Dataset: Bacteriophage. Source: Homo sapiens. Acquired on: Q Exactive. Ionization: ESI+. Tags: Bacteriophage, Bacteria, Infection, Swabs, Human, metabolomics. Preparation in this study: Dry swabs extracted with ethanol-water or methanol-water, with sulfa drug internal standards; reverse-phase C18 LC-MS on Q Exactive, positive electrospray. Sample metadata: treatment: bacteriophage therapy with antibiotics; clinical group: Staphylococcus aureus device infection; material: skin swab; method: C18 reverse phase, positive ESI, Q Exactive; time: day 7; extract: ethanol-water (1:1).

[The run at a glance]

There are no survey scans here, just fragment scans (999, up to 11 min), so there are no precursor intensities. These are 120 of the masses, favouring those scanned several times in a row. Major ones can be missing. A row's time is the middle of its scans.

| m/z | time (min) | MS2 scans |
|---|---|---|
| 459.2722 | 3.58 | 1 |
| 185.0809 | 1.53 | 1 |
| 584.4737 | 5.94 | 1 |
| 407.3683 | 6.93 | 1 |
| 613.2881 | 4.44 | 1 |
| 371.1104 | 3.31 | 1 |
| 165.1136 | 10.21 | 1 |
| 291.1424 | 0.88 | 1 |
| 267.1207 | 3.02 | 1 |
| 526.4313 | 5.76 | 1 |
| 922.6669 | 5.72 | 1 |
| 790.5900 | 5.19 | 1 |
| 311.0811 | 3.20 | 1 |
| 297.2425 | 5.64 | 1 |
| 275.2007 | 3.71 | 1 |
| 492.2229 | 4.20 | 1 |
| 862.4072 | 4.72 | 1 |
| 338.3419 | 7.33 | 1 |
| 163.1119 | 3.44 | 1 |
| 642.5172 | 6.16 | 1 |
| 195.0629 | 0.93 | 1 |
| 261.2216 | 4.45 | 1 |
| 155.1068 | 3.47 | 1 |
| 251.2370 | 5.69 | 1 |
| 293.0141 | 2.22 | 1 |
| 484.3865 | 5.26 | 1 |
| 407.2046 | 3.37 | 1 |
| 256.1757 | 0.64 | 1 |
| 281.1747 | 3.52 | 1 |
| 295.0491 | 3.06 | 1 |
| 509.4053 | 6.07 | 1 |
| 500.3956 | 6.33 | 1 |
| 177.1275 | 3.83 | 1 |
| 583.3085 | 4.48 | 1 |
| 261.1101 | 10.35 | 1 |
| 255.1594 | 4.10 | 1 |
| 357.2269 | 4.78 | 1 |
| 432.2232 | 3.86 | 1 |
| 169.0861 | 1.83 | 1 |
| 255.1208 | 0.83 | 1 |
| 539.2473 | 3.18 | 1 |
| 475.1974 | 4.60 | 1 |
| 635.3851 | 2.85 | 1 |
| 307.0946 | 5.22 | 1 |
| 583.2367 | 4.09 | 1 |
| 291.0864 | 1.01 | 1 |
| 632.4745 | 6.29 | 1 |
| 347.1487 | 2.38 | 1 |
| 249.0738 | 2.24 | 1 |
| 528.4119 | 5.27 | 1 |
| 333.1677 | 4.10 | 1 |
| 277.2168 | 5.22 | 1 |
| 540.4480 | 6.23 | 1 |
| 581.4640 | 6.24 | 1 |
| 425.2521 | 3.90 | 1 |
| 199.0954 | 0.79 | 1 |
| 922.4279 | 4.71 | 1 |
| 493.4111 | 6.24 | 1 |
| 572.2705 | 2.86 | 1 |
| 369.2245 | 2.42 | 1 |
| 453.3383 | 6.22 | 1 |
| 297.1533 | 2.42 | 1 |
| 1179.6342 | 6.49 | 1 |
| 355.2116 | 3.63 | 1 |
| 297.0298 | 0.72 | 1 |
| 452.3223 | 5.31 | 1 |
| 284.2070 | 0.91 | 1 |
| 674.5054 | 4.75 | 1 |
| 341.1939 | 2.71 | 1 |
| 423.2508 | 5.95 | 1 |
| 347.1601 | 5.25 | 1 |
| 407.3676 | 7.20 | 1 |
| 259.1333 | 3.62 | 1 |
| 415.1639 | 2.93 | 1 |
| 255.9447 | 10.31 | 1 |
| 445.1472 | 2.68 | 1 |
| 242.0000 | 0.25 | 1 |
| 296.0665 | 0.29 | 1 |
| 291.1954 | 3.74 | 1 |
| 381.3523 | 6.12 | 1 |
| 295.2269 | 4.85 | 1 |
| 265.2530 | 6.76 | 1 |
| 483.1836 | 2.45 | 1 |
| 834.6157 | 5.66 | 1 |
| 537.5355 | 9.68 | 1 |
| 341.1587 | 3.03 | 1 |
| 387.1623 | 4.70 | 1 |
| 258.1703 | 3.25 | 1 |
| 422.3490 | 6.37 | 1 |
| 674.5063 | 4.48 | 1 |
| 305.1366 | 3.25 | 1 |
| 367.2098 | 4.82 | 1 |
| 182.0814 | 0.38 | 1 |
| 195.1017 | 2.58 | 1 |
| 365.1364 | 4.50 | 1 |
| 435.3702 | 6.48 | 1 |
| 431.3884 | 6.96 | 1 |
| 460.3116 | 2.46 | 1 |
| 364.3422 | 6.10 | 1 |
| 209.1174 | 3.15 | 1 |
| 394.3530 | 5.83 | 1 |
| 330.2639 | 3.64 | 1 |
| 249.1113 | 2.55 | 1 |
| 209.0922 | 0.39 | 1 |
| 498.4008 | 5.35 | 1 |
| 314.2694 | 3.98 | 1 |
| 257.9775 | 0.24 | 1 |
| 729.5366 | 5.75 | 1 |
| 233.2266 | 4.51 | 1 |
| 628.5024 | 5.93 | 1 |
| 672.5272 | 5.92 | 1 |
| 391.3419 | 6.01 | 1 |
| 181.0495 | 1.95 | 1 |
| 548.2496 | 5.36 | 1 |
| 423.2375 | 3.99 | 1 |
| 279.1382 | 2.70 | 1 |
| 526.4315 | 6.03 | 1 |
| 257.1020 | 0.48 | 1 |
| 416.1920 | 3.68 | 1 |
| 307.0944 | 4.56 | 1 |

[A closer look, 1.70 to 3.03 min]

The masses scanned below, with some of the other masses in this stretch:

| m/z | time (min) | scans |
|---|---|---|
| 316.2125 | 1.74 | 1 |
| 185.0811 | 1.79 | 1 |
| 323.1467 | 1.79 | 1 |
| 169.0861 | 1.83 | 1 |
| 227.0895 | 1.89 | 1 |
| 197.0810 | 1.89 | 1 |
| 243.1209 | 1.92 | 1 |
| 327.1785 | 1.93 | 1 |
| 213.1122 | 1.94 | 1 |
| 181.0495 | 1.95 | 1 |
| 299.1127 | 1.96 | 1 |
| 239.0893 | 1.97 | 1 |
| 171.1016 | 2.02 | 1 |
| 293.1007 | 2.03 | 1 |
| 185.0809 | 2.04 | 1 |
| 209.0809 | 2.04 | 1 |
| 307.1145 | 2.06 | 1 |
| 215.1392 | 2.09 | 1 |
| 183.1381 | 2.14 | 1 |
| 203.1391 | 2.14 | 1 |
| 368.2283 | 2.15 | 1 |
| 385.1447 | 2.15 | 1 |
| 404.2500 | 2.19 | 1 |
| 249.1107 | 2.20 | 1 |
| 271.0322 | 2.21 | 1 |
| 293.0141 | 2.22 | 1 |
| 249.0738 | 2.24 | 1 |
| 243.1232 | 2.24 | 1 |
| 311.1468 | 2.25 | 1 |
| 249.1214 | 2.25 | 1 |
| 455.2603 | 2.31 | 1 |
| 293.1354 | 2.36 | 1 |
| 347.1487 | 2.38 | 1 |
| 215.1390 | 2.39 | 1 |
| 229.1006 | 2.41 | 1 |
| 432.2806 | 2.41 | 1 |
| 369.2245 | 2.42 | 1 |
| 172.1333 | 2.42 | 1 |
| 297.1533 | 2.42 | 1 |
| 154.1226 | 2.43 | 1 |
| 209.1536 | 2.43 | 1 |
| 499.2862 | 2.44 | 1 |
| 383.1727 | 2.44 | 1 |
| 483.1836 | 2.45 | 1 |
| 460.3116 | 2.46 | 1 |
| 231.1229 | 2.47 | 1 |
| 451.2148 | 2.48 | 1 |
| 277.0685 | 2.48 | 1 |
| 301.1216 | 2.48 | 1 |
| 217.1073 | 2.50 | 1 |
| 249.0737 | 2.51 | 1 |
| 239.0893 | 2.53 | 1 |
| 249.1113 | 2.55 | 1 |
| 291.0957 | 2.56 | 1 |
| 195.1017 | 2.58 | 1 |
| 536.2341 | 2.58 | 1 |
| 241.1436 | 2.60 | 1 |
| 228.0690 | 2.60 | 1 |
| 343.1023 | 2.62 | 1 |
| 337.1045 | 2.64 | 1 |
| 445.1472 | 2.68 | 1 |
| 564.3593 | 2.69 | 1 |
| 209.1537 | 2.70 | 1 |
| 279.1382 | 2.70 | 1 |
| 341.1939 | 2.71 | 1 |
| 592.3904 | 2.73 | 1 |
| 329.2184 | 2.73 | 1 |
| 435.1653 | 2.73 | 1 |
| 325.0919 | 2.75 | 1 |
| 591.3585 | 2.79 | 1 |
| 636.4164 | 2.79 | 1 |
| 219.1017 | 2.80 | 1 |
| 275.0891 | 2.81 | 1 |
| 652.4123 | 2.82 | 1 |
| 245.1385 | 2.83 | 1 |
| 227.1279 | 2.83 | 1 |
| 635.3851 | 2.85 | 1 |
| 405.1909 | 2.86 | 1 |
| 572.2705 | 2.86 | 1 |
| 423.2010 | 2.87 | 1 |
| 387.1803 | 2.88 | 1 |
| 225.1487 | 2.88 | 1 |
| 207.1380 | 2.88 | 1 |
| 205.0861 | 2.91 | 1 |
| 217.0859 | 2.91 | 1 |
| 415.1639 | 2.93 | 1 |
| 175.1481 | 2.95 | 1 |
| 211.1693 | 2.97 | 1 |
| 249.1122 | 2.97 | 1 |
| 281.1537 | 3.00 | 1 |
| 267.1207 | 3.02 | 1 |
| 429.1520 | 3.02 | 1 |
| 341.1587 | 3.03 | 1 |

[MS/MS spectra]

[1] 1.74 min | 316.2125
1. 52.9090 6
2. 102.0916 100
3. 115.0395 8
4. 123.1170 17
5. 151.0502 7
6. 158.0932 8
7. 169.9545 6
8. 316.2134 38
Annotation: Likely formula C16H29NO5 ([M+H]+, ion C16H30NO5+). (p = 0.88).
Structure candidates for C16H29NO5 [M+H]+, most likely first: COC(=O)CCC(=O)OCCN1C(C)(C)CC(O)CC1(C)C 0.11; CC1(C)CC(OC(=O)CCCC(=O)O)CC(C)(C)N1CCO (in silico) 0.03; COC(=O)CCC(=O)OC1CC(C)(C)N(CCO)C(C)(C)C1 (in silico) 0.03; not listed 0.83
Assigned peaks: 102.0916 = C5H12NO+; 115.0395 = C5H7O3+; 123.1170 = C9H15+ (C7H15NO5 lost); 316.2134 = precursor

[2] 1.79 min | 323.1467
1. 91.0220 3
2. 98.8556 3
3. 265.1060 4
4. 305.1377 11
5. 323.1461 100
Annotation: Ion formula probably C15H24NaO6+.

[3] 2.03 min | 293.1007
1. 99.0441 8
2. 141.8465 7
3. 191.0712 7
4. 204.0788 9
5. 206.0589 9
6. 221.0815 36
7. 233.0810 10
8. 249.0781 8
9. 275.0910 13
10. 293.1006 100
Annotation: Mass differences fit H2O to 275.0910. By mass alone: 99.0441 C5H7O2+.

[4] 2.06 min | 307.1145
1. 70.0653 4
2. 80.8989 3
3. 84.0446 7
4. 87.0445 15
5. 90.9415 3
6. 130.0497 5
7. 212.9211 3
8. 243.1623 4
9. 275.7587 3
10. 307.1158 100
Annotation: By mass alone: 130.0497 C5H8NO3+, 87.0445 C4H7O2+, 84.0446 C4H6NO+, 70.0653 C4H8N+.

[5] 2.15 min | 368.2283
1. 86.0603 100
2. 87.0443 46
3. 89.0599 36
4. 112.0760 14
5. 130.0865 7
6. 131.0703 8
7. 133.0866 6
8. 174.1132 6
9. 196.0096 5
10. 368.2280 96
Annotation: Ion formula probably C16H34NO8+. (p = 0.64).
Structure candidates for C16H33NO8 [M+H]+, most likely first: NCCCC(=O)OCCOCCOCCOCCOCCOCCO 0.23; CC(=O)NCCOCCOCCOCCOCCOCCOCCO (in silico) 0.05; not listed 0.72
Assigned peaks: 86.0603 = C4H8NO+; 87.0443 = C4H7O2+; 89.0599 = C4H9O2+; 112.0760 = C6H10NO+; 130.0865 = C6H12NO2+; 131.0703 = C6H11O3+; 133.0866 = C6H13O3+; 174.1132 = C8H16NO3+ (C8H18O5 lost); 368.2280 = precursor

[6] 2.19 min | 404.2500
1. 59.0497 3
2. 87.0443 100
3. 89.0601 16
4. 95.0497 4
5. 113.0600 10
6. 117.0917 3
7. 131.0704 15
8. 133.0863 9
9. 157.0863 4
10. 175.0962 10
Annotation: Ion formula probably C16H38NO10+. Another ion of the same compound would help confirm this. (p = 0.74).
Assigned peaks: 87.0443 = C4H7O2+; 89.0601 = C4H9O2+; 113.0600 = C6H9O2+; 131.0704 = C6H11O3+; 133.0863 = C6H13O3+; 175.0962 = C8H15O4+

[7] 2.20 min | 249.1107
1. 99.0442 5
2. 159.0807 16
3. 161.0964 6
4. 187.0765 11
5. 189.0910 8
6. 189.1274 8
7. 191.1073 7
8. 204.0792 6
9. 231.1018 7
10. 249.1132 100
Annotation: By mass alone: 99.0442 C5H7O2+.

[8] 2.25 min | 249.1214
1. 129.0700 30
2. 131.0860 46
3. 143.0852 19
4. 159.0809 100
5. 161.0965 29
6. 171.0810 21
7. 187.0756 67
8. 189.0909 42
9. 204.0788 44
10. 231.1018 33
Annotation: By mass alone: 143.0852 C11H11+.

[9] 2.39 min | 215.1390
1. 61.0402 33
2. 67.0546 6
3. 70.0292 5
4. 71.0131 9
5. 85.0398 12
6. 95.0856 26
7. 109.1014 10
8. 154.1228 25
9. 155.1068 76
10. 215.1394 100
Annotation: [M+H]+ of C10H18N2O3; best candidate, uncertain: Dethiobiotin, CC1NC(=O)NC1CCCCCC(=O)O. (p = 0.59).
Structure candidates for C10H18N2O3 [M+H]+, most likely first: Dethiobiotin, CC1NC(=O)NC1CCCCCC(=O)O 0.59; not listed 0.41
Assigned peaks: 67.0546 = C5H7+ (C5H12N2O3 lost); 70.0292 = C3H4NO+ (C7H15NO2 lost); 71.0131 = C3H3O2+ (C7H16N2O lost); 85.0398 = C3H5N2O+ (C7H14O2 lost); 95.0856 = C7H11+ (C3H8N2O3 lost); 109.1014 = C8H13+ (C2H6N2O3 lost); 154.1228 = C9H16NO+ (CH3NO2 lost); 155.1068 = C9H15O2+ (CH4N2O lost); 215.1394 = precursor

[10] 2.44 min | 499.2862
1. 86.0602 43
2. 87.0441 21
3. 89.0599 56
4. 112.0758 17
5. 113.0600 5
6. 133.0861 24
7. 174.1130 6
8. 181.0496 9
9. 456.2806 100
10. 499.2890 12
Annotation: Formula candidates: C21H43N2O11+, score 0.25. Mass differences fit HNCO to 456.2806. By mass alone: 174.1130 C8H16NO3+, 133.0861 C6H13O3+, 113.0600 C6H9O2+, 112.0758 C6H10NO+, 89.0599 C4H9O2+, 87.0441 C4H7O2+, 86.0602 C4H8NO+.

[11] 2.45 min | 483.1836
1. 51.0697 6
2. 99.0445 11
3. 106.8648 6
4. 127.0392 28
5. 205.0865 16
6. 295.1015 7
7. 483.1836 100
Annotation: Likely CC(CCc1ccc(O)cc1)OC1OC(COC2OCC(O)(CO)C2O)C(O)C(O)C1O or a close isomer (C21H32O11, [M+Na]+). Another ion of the same compound would help confirm this. (p = 0.73).
Assigned peaks: 99.0445 = C5H7O2+; 127.0392 = C6H7O3+; 205.0865 = C12H13O3+; 483.1836 = precursor

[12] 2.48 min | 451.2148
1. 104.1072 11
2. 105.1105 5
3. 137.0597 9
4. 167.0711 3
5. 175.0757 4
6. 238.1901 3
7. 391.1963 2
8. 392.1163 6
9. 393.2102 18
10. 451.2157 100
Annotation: Likely formula C18H36O11 ([M+Na]+, ion C18H36NaO11+). This scan alone may not settle the call. (p = 0.83).
Assigned peaks: 137.0597 = C8H9O2+; 167.0711 = C9H11O3+; 175.0757 = C11H11O2+; 391.1963 = C18H31O9+; 393.2102 = C16H34NaO9+ (C2H2O2 lost); 451.2157 = precursor

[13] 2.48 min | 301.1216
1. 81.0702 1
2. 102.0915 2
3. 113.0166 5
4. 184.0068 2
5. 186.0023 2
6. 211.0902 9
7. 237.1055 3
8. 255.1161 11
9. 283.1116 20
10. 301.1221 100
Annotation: Formula candidates: C13H21N2O4S+, score 0.88. Top candidate: [M+H]+ of C13H20N2O4S. Under C13H21N2O4S+: assigned ions: 283.1116 C13H19N2O3S+, 255.1161 C12H19N2O2S+, 237.1055 C12H17N2OS+, 211.0902 C10H15N2OS+, 184.0068 C7H6NO3S+, 113.0166 C4H5N2S+, 102.0915 C5H12NO+, 81.0702 C6H9+. Mass differences fit H2O to 283.1116, CH2O2 to 255.1161, CH2O2 + H2O to 237.1055.

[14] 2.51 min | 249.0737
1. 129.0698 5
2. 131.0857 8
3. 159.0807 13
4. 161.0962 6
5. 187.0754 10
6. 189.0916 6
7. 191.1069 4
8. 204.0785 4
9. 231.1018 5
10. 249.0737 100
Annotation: Ion formula probably C11H14NaO5+. Another ion of the same compound would help confirm this.

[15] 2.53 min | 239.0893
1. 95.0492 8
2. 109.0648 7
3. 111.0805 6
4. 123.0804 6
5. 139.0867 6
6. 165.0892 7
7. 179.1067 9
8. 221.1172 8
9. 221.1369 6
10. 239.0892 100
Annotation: Ion formula probably C10H16NaO5+. This scan alone may not settle the call. (p = 0.72).
Assigned peaks: 95.0492 = C6H7O+ (C4H9NaO4 lost); 109.0648 = C7H9O+ (C3H7NaO4 lost); 111.0805 = C7H11O+ (C3H5NaO4 lost); 123.0804 = C8H11O+ (C2H5NaO4 lost); 165.0892 = C8H14NaO2+ (C2H2O3 lost); 239.0892 = precursor

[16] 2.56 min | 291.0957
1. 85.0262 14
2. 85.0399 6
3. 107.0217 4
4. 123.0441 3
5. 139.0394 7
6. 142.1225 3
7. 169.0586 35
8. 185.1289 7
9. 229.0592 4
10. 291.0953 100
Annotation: Likely formula C12H16N2O5 ([M+Na]+, ion C12H16N2NaO5+). (p = 0.84).
Assigned peaks: 85.0262 = C2H6NaO2+; 85.0399 = C3H5N2O+; 107.0217 = C3H4N2NaO+ (C9H12O4 lost); 123.0441 = C7H7O2+ (C5H9N2NaO3 lost); 139.0394 = C7H7O3+ (C5H9N2NaO2 lost); 169.0586 = C5H10N2NaO3+ (C7H6O2 lost); 229.0592 = C10H10N2NaO3+ (C2H6O2 lost); 291.0953 = precursor

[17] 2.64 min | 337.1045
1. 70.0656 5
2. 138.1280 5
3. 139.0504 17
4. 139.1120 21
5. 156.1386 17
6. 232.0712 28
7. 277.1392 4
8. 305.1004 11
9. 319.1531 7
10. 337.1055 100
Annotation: By mass alone: 139.1120 C9H15O+, 139.0504 C6H7N2O2+, 138.1280 C9H16N+, 70.0656 C4H8N+.

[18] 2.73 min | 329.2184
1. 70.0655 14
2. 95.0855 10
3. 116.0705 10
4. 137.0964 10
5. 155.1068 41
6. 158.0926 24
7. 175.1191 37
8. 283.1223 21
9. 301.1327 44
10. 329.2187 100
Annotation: Likely formula C15H28N4O4 ([M+H]+, ion C15H29N4O4+). (p = 0.99). Likely class: Carboxylic acids and derivatives.
Assigned peaks: 70.0655 = C4H8N+; 95.0855 = C7H11+; 116.0705 = C5H10NO2+; 137.0964 = C9H13O+ (C6H16N4O3 lost); 155.1068 = C9H15O2+ (C6H14N4O2 lost); 158.0926 = C6H12N3O2+ (C9H17NO2 lost); 175.1191 = C6H15N4O2+ (C9H14O2 lost); 329.2187 = precursor

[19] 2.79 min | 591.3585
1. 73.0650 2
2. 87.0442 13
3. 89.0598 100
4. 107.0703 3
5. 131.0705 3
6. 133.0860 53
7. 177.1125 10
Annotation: C26H54O14, seen as [M+H]+. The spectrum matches HO-PEG13-OH, OCCOCCOCCOCCOCCOCCOCCOCCOCCOCCOCCOCCOCCO (MSI level 2). Isomers are not excluded.
Assigned peaks: 87.0442 = C4H7O2+; 89.0598 = C4H9O2+ (*CCOCCO); 131.0705 = C6H11O3+; 133.0860 = C6H13O3+ (*CCOCCOCCO); 177.1125 = C8H17O4+ (*CCOCCOCCOCCO)

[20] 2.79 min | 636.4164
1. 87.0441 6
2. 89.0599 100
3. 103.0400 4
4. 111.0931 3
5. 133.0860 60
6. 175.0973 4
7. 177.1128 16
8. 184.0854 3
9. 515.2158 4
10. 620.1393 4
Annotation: Likely formula C28H58O14 ([M+NH4]+, ion C28H62NO14+). (p = 0.92). Likely class: Organooxygen compounds.
Structure candidates for C28H58O14 [M+NH4]+, most likely first: CCOCCOCCOCCOCCOCCOCCOCCOCCOCCOCCOCCOCCOCCO 0.19; OCCOCCOCCOCCOCCOCCOCCCCOCCOCCOCCOCCOCCOCCO (in silico) 0.13; not listed 0.68
Assigned peaks: 87.0441 = C4H7O2+; 89.0599 = C4H9O2+; 133.0860 = C6H13O3+; 175.0973 = C8H15O4+; 177.1128 = C8H17O4+

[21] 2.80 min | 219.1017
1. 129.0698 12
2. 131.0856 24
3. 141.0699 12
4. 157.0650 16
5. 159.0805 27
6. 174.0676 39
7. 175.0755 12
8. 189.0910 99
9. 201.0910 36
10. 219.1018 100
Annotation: Composition C13H15O3+; not identified further. (p = 1.00).
Assigned peaks: 129.0698 = C10H9+ (C3H6O3 lost); 131.0856 = C10H11+ (C3H4O3 lost); 141.0699 = C11H9+ (C2H6O3 lost); 157.0650 = C11H9O+ (C2H6O2 lost); 159.0805 = C11H11O+ (C2H4O2 lost); 174.0676 = C11H10O2+•; 175.0755 = C11H11O2+ (C2H4O lost); 189.0910 = C12H13O2+ (CH2O lost); 201.0910 = C13H13O2+ (H2O lost); 219.1018 = precursor

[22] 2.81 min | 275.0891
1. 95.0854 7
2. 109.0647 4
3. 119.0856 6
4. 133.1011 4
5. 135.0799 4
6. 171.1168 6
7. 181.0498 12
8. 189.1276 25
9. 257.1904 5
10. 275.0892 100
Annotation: Ion formula probably C13H16NaO5+. (p = 0.59).
Assigned peaks: 95.0854 = C7H11+ (C6H5NaO5 lost); 109.0647 = C7H9O+ (C6H7NaO4 lost); 119.0856 = C9H11+ (C4H5NaO5 lost); 133.1011 = C10H13+ (C3H3NaO5 lost); 135.0799 = C9H11O+ (C4H5NaO4 lost); 181.0498 = C9H9O4+ (C4H7NaO lost); 275.0892 = precursor

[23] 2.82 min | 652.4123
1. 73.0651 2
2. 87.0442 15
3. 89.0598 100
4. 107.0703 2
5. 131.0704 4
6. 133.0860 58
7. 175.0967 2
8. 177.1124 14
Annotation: [M+NH4]+ of C28H58O15. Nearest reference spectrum HO-PEG14-OH, OCCOCCOCCOCCOCCOCCOCCOCCOCCOCCOCCOCCOCCOCCO; the fit is partial, so an isomer is as likely.
Assigned peaks: 73.0651 = C4H9O+; 87.0442 = C4H7O2+; 89.0598 = C4H9O2+; 131.0704 = C6H11O3+; 133.0860 = C6H13O3+; 175.0967 = C8H15O4+; 177.1124 = C8H17O4+

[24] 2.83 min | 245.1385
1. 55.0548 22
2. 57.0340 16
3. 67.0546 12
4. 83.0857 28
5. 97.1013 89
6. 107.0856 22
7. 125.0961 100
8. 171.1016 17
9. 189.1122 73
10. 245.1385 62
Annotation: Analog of Diethyl 2-methyl-3-oxosuccinate (CCOC(=O)C(=O)C(C)C(=O)OCC); mass difference +42.0470, +C3H6. (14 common, 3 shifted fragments) Formula C12H20O5, [M+H]+. The link is tentative.
Assigned peaks: 55.0548 = C4H7+ (C8H14O5 lost); 57.0340 = C3H5O+ (C9H16O4 lost); 67.0546 = C5H7+ (C7H14O5 lost); 83.0857 = C6H11+ (C6H10O5 lost); 97.1013 = C7H13+ (C5H8O5 lost); 107.0856 = C8H11+ (C4H10O5 lost); 125.0961 = C8H13O+ (C4H8O4 lost); 171.1016 = C9H15O3+ (C3H6O2 lost); 189.1122 = C9H17O4+ (C3H4O lost); 245.1385 = precursor

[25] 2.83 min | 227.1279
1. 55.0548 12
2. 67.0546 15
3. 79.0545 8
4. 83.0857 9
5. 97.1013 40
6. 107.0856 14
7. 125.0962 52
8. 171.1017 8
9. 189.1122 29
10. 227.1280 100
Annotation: Comes out with scan 24, and the two masses fit one molecule, C12H20O5, as [M+H]+ there and [M+H-H2O]+ here. That would make the ion C12H19O4+.
Assigned peaks: 55.0548 = C4H7+ (C8H12O4 lost); 67.0546 = C5H7+ (C7H12O4 lost); 79.0545 = C6H7+ (C6H12O4 lost); 83.0857 = C6H11+ (C6H8O4 lost); 97.1013 = C7H13+ (C5H6O4 lost); 107.0856 = C8H11+ (C4H8O4 lost); 125.0962 = C8H13O+ (C4H6O3 lost); 171.1017 = C9H15O3+ (C3H4O lost); 189.1122 = C9H17O4+ (C3H2 lost); 227.1280 = precursor

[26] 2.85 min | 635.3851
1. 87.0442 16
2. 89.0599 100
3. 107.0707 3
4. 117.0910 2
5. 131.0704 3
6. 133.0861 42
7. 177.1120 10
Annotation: Appears at about the same time as scan 23, and together they fit one molecule, C28H58O15, as [M+NH4]+ there and [M+H]+ here. [M+H]+ of C28H58O15, probably HO-PEG14-OH, OCCOCCOCCOCCOCCOCCOCCOCCOCCOCCOCCOCCOCCOCCO. (p = 0.83). Likely class: Organooxygen compounds.
Structure candidates for C28H58O15 [M+H]+, most likely first: HO-PEG14-OH, OCCOCCOCCOCCOCCOCCOCCOCCOCCOCCOCCOCCOCCOCCO 0.83; not listed 0.17
Assigned peaks: 87.0442 = C4H7O2+; 89.0599 = C4H9O2+ (*CCOCCO); 133.0861 = C6H13O3+ (*CCOCCOCCO); 177.1120 = C8H17O4+ (*CCOCCOCCOCCO)

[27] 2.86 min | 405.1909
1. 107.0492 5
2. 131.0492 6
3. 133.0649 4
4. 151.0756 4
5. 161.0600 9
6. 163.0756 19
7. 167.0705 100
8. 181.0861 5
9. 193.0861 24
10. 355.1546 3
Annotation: Composition C22H29O7+; not identified further. (p = 1.00).
Assigned peaks: 107.0492 = C7H7O+; 131.0492 = C9H7O+; 133.0649 = C9H9O+; 151.0756 = C9H11O2+; 161.0600 = C10H9O2+; 163.0756 = C10H11O2+; 167.0705 = C9H11O3+; 181.0861 = C10H13O3+; 193.0861 = C11H13O3+

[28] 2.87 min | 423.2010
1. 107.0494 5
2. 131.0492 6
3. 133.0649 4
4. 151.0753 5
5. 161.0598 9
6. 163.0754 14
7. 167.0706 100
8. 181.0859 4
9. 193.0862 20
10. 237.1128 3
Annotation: Composition C22H31O8+; not identified further. (p = 1.00). Likely class: Dibenzylbutane lignans.
Assigned peaks: 107.0494 = C7H7O+; 131.0492 = C9H7O+; 151.0753 = C9H11O2+; 161.0598 = C10H9O2+; 163.0754 = C10H11O2+; 167.0706 = C9H11O3+; 181.0859 = C10H13O3+; 193.0862 = C11H13O3+

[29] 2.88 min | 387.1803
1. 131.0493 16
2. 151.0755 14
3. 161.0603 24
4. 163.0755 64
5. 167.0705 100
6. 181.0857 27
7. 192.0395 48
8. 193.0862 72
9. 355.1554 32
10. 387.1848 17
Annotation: Composition C22H27O6+; not identified further. (p = 0.95).
Assigned peaks: 131.0493 = C9H7O+; 151.0755 = C9H11O2+; 161.0603 = C10H9O2+; 163.0755 = C10H11O2+; 167.0705 = C9H11O3+; 181.0857 = C10H13O3+; 193.0862 = C11H13O3+ (C11H14O3 lost); 355.1554 = C21H23O5+ (CH4O lost); 387.1848 = precursor

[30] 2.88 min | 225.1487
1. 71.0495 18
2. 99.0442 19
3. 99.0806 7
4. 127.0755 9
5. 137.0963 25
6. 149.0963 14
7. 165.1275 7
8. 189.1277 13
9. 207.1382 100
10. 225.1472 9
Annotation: Likely formula C13H20O3 ([M+H]+, ion C13H21O3+). (p = 0.92).
Assigned peaks: 71.0495 = C4H7O+ (C9H14O2 lost); 99.0442 = C5H7O2+ (C8H14O lost); 99.0806 = C6H11O+ (C7H10O2 lost); 127.0755 = C7H11O2+ (C6H10O lost); 137.0963 = C9H13O+ (C4H8O2 lost); 149.0963 = C10H13O+ (C3H8O2 lost); 165.1275 = C11H17O+ (C2H4O2 lost); 189.1277 = C13H17O+ (2 H2O lost); 207.1382 = C13H19O2+ (H2O lost); 225.1472 = precursor

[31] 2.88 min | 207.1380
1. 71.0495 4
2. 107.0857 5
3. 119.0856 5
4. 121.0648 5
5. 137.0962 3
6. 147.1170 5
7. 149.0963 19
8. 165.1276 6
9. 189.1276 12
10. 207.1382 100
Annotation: Comes out with scan 30, and together they fit one molecule, C13H20O3, as [M+H]+ there and [M+H-H2O]+ here. The ion is then C13H19O2+.
Assigned peaks: 71.0495 = C4H7O+ (C9H12O lost); 107.0857 = C8H11+ (C5H8O2 lost); 119.0856 = C9H11+ (C4H8O2 lost); 121.0648 = C8H9O+ (C5H10O lost); 137.0962 = C9H13O+ (C4H6O lost); 147.1170 = C11H15+ (C2H4O2 lost); 149.0963 = C10H13O+ (C3H6O lost); 165.1276 = C11H17O+ (C2H2O lost); 189.1276 = C13H17O+ (H2O lost); 207.1382 = precursor

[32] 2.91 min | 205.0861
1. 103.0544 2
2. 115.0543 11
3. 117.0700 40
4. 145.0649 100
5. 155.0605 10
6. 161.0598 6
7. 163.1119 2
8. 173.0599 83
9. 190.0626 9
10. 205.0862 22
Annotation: Composition C12H13O3+; not identified further. (p = 1.00). Likely class: Naphthalenes.
Assigned peaks: 115.0543 = C9H7+ (C3H6O3 lost); 117.0700 = C9H9+ (C3H4O3 lost); 145.0649 = C10H9O+ (C2H4O2 lost); 161.0598 = C10H9O2+ (C2H4O lost); 173.0599 = C11H9O2+ (CH4O lost); 205.0862 = precursor

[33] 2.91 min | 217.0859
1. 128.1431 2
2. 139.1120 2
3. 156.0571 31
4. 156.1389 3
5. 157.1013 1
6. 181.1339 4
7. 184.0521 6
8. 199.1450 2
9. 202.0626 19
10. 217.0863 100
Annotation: Composition C13H13O3+; not identified further. (p = 1.00).
Structure candidates for C13H12O3 [M+H]+, most likely first: COc1ccc2ccccc(=O)c2c1OC (in silico) 0.14; not listed 0.86
Assigned peaks: 156.0571 = C11H8O+•; 184.0521 = C12H8O2+•; 202.0626 = C12H10O3+•; 217.0863 = precursor

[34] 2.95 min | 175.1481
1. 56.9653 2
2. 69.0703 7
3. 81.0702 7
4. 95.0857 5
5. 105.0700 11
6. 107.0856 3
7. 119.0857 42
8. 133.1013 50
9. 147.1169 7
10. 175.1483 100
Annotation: Composition C13H19+; not identified further. (p = 1.00).
Assigned peaks: 69.0703 = C5H9+ (C8H10 lost); 81.0702 = C6H9+ (C7H10 lost); 95.0857 = C7H11+ (C6H8 lost); 105.0700 = C8H9+ (C5H10 lost); 107.0856 = C8H11+ (C5H8 lost); 119.0857 = C9H11+ (C4H8 lost); 133.1013 = C10H13+ (C3H6 lost); 147.1169 = C11H15+ (C2H4 lost); 175.1483 = precursor

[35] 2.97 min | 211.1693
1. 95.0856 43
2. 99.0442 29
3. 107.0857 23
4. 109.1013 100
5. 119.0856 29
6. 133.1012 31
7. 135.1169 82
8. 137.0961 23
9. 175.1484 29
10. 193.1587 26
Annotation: Likely formula C13H22O2 ([M+H]+, ion C13H23O2+). (p = 0.82).
Assigned peaks: 95.0856 = C7H11+ (C6H12O2 lost); 99.0442 = C5H7O2+ (C8H16 lost); 107.0857 = C8H11+ (C5H12O2 lost); 109.1013 = C8H13+ (C5H10O2 lost); 133.1012 = C10H13+; 135.1169 = C10H15+ (C3H8O2 lost); 137.0961 = C9H13O+ (C4H10O lost); 175.1484 = C13H19+ (2 H2O lost); 193.1587 = C13H21O+ (H2O lost)

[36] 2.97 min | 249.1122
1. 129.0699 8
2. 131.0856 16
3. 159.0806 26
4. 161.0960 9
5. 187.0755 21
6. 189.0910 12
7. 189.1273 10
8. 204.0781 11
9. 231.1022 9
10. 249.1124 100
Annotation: Composition C14H17O4+; not identified further. (p = 1.00).
Assigned peaks: 129.0699 = C10H9+ (C4H8O4 lost); 131.0856 = C10H11+ (C4H6O4 lost); 159.0806 = C11H11O+ (C3H6O3 lost); 161.0960 = C11H13O+ (C3H4O3 lost); 187.0755 = C12H11O2+ (C2H6O2 lost); 189.0910 = C12H13O2+ (C2H4O2 lost); 204.0781 = C12H12O3+•; 231.1022 = C14H15O3+ (H2O lost); 249.1124 = precursor

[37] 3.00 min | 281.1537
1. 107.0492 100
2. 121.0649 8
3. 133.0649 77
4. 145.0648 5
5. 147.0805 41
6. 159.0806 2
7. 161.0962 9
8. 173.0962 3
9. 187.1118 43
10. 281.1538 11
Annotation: Composition C19H21O2+; not identified further. (p = 0.98).
Assigned peaks: 107.0492 = C7H7O+ (C12H14O lost); 121.0649 = C8H9O+ (C11H12O lost); 133.0649 = C9H9O+ (C10H12O lost); 145.0648 = C10H9O+ (C9H12O lost); 147.0805 = C10H11O+ (C9H10O lost); 161.0962 = C11H13O+ (C8H8O lost); 187.1118 = C13H15O+ (C6H6O lost); 281.1538 = precursor

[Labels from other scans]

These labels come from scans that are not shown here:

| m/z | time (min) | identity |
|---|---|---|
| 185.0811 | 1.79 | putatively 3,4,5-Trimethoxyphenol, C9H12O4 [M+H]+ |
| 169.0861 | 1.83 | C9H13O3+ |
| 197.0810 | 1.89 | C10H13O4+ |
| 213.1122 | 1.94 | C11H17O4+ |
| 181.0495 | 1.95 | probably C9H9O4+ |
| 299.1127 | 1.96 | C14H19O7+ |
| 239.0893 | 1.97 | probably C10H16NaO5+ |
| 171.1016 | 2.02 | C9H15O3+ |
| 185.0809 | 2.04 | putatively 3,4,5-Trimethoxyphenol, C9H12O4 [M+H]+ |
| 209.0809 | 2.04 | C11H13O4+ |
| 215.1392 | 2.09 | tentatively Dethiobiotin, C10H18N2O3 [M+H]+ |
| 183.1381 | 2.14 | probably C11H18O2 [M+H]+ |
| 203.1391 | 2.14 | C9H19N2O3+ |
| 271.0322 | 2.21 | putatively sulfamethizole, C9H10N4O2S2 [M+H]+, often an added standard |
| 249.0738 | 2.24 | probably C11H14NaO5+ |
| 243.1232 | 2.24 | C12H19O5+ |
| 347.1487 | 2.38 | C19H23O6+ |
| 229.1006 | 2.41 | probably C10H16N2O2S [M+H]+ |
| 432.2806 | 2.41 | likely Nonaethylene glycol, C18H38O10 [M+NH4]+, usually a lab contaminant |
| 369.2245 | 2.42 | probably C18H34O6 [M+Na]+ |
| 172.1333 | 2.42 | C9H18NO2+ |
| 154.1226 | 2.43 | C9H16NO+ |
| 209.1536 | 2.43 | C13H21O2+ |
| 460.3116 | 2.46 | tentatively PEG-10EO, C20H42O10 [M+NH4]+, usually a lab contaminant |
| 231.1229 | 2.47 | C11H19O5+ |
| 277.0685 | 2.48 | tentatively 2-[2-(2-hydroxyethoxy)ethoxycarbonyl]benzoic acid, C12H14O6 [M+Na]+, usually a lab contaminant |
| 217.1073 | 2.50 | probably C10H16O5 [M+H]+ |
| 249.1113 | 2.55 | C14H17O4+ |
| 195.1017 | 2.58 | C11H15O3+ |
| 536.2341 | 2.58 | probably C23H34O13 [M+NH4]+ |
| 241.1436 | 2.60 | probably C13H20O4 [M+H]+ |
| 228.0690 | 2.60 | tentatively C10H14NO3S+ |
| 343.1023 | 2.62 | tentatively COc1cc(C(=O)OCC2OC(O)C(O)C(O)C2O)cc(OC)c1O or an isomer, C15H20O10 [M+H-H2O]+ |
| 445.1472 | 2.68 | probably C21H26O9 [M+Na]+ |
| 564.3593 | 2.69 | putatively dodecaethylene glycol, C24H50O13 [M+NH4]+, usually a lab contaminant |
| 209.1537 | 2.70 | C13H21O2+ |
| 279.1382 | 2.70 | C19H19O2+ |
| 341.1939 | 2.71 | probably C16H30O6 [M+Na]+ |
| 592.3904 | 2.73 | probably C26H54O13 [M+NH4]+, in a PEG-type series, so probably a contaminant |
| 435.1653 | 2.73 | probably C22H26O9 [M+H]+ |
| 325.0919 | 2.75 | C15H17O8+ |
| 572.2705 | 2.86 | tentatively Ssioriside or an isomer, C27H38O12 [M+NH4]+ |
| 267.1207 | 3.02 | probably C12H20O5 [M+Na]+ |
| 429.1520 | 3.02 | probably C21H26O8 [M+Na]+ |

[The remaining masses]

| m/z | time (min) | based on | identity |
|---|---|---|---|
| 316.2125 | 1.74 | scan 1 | probably C16H29NO5 [M+H]+ |
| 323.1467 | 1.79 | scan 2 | tentatively C15H24NaO6+ |
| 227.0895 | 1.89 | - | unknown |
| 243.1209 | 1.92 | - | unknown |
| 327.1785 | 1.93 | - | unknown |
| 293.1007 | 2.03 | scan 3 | unknown |
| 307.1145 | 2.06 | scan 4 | unknown |
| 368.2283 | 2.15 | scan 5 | tentatively C16H34NO8+ |
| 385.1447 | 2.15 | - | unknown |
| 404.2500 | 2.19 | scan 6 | tentatively C16H38NO10+ |
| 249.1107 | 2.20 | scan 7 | unknown |
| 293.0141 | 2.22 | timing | probably [M+Na]+ of the molecule that gives 271.0322 (putatively sulfamethizole), often an added standard |
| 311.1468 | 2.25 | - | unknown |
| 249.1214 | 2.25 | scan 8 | unknown |
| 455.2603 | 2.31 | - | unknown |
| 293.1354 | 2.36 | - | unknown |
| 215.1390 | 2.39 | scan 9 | tentatively Dethiobiotin, C10H18N2O3 [M+H]+ |
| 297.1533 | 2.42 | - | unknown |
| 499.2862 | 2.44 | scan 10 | unknown |
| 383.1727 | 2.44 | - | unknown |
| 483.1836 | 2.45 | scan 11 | likely CC(CCc1ccc(O)cc1)OC1OC(COC2OCC(O)(CO)C2O)C(O)C(O)C1O or an isomer, C21H32O11 [M+Na]+ |
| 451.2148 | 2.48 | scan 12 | probably C18H36O11 [M+Na]+ |
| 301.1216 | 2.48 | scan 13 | unknown |
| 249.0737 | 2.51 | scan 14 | tentatively C11H14NaO5+ |
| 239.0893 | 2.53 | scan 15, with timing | probably [M+Na]+ of the molecule that gives 217.1073 (C10H16O5) |
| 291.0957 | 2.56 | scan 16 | probably C12H16N2O5 [M+Na]+ |
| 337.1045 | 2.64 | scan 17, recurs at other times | unknown (perhaps background, or a peak's tail) |
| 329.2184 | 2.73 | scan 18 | probably C15H28N4O4 [M+H]+ |
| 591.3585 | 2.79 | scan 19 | putatively HO-PEG13-OH, C26H54O14 [M+H]+, usually a lab contaminant |
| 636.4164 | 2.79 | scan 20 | probably C28H58O14 [M+NH4]+, in a PEG-type series, so probably a contaminant |
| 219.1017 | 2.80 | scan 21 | C13H15O3+ |
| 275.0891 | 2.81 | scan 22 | tentatively C13H16NaO5+ |
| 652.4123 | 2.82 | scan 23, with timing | probably [M+NH4]+ of the molecule that gives 635.3851 (likely HO-PEG14-OH), usually a lab contaminant |
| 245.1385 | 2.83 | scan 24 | probably C12H20O5 [M+H]+ |
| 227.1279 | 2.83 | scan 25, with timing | probably [M+H-H2O]+ of the molecule that gives 245.1385 (C12H20O5) |
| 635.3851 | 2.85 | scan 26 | likely HO-PEG14-OH, C28H58O15 [M+H]+, usually a lab contaminant |
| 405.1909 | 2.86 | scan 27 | C22H29O7+ |
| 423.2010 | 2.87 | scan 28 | C22H31O8+ |
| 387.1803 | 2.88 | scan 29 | C22H27O6+ |
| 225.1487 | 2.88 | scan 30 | probably C13H20O3 [M+H]+ |
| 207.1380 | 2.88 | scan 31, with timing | probably [M+H-H2O]+ of the molecule that gives 225.1487 (C13H20O3) |
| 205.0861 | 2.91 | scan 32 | C12H13O3+ |
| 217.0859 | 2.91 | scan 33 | C13H13O3+ |
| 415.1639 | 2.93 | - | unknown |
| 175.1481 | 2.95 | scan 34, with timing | probably [M+H-2H2O]+ of the molecule that gives 211.1693 (C13H22O2) |
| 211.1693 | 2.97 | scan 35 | probably C13H22O2 [M+H]+ |
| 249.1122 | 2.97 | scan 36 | C14H17O4+ |
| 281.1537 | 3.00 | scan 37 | C19H21O2+ |
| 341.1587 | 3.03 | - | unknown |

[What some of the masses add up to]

- At 2.21 min, 2 masses probably come from one molecule, putatively sulfamethizole (C9H10N4O2S2), often an added standard: 271.0322 [M+H]+ and 293.0141 [M+Na]+.
- At 2.50 min, 2 masses probably come from one molecule, C10H16O5: 217.1073 [M+H]+ and 239.0893 [M+Na]+.
- At 2.83 min, 2 masses probably come from one molecule, C12H20O5: 245.1385 [M+H]+ and 227.1279 [M+H-H2O]+.
- At 2.85 min, 2 masses probably come from one molecule, likely HO-PEG14-OH (C28H58O15), usually a lab contaminant: 635.3851 [M+H]+ and 652.4123 [M+NH4]+.
- At 2.88 min, 2 masses probably come from one molecule, C13H20O3: 225.1487 [M+H]+ and 207.1380 [M+H-H2O]+.
- At 2.97 min, 2 masses probably come from one molecule, C13H22O2: 211.1693 [M+H]+ and 175.1481 [M+H-2H2O]+.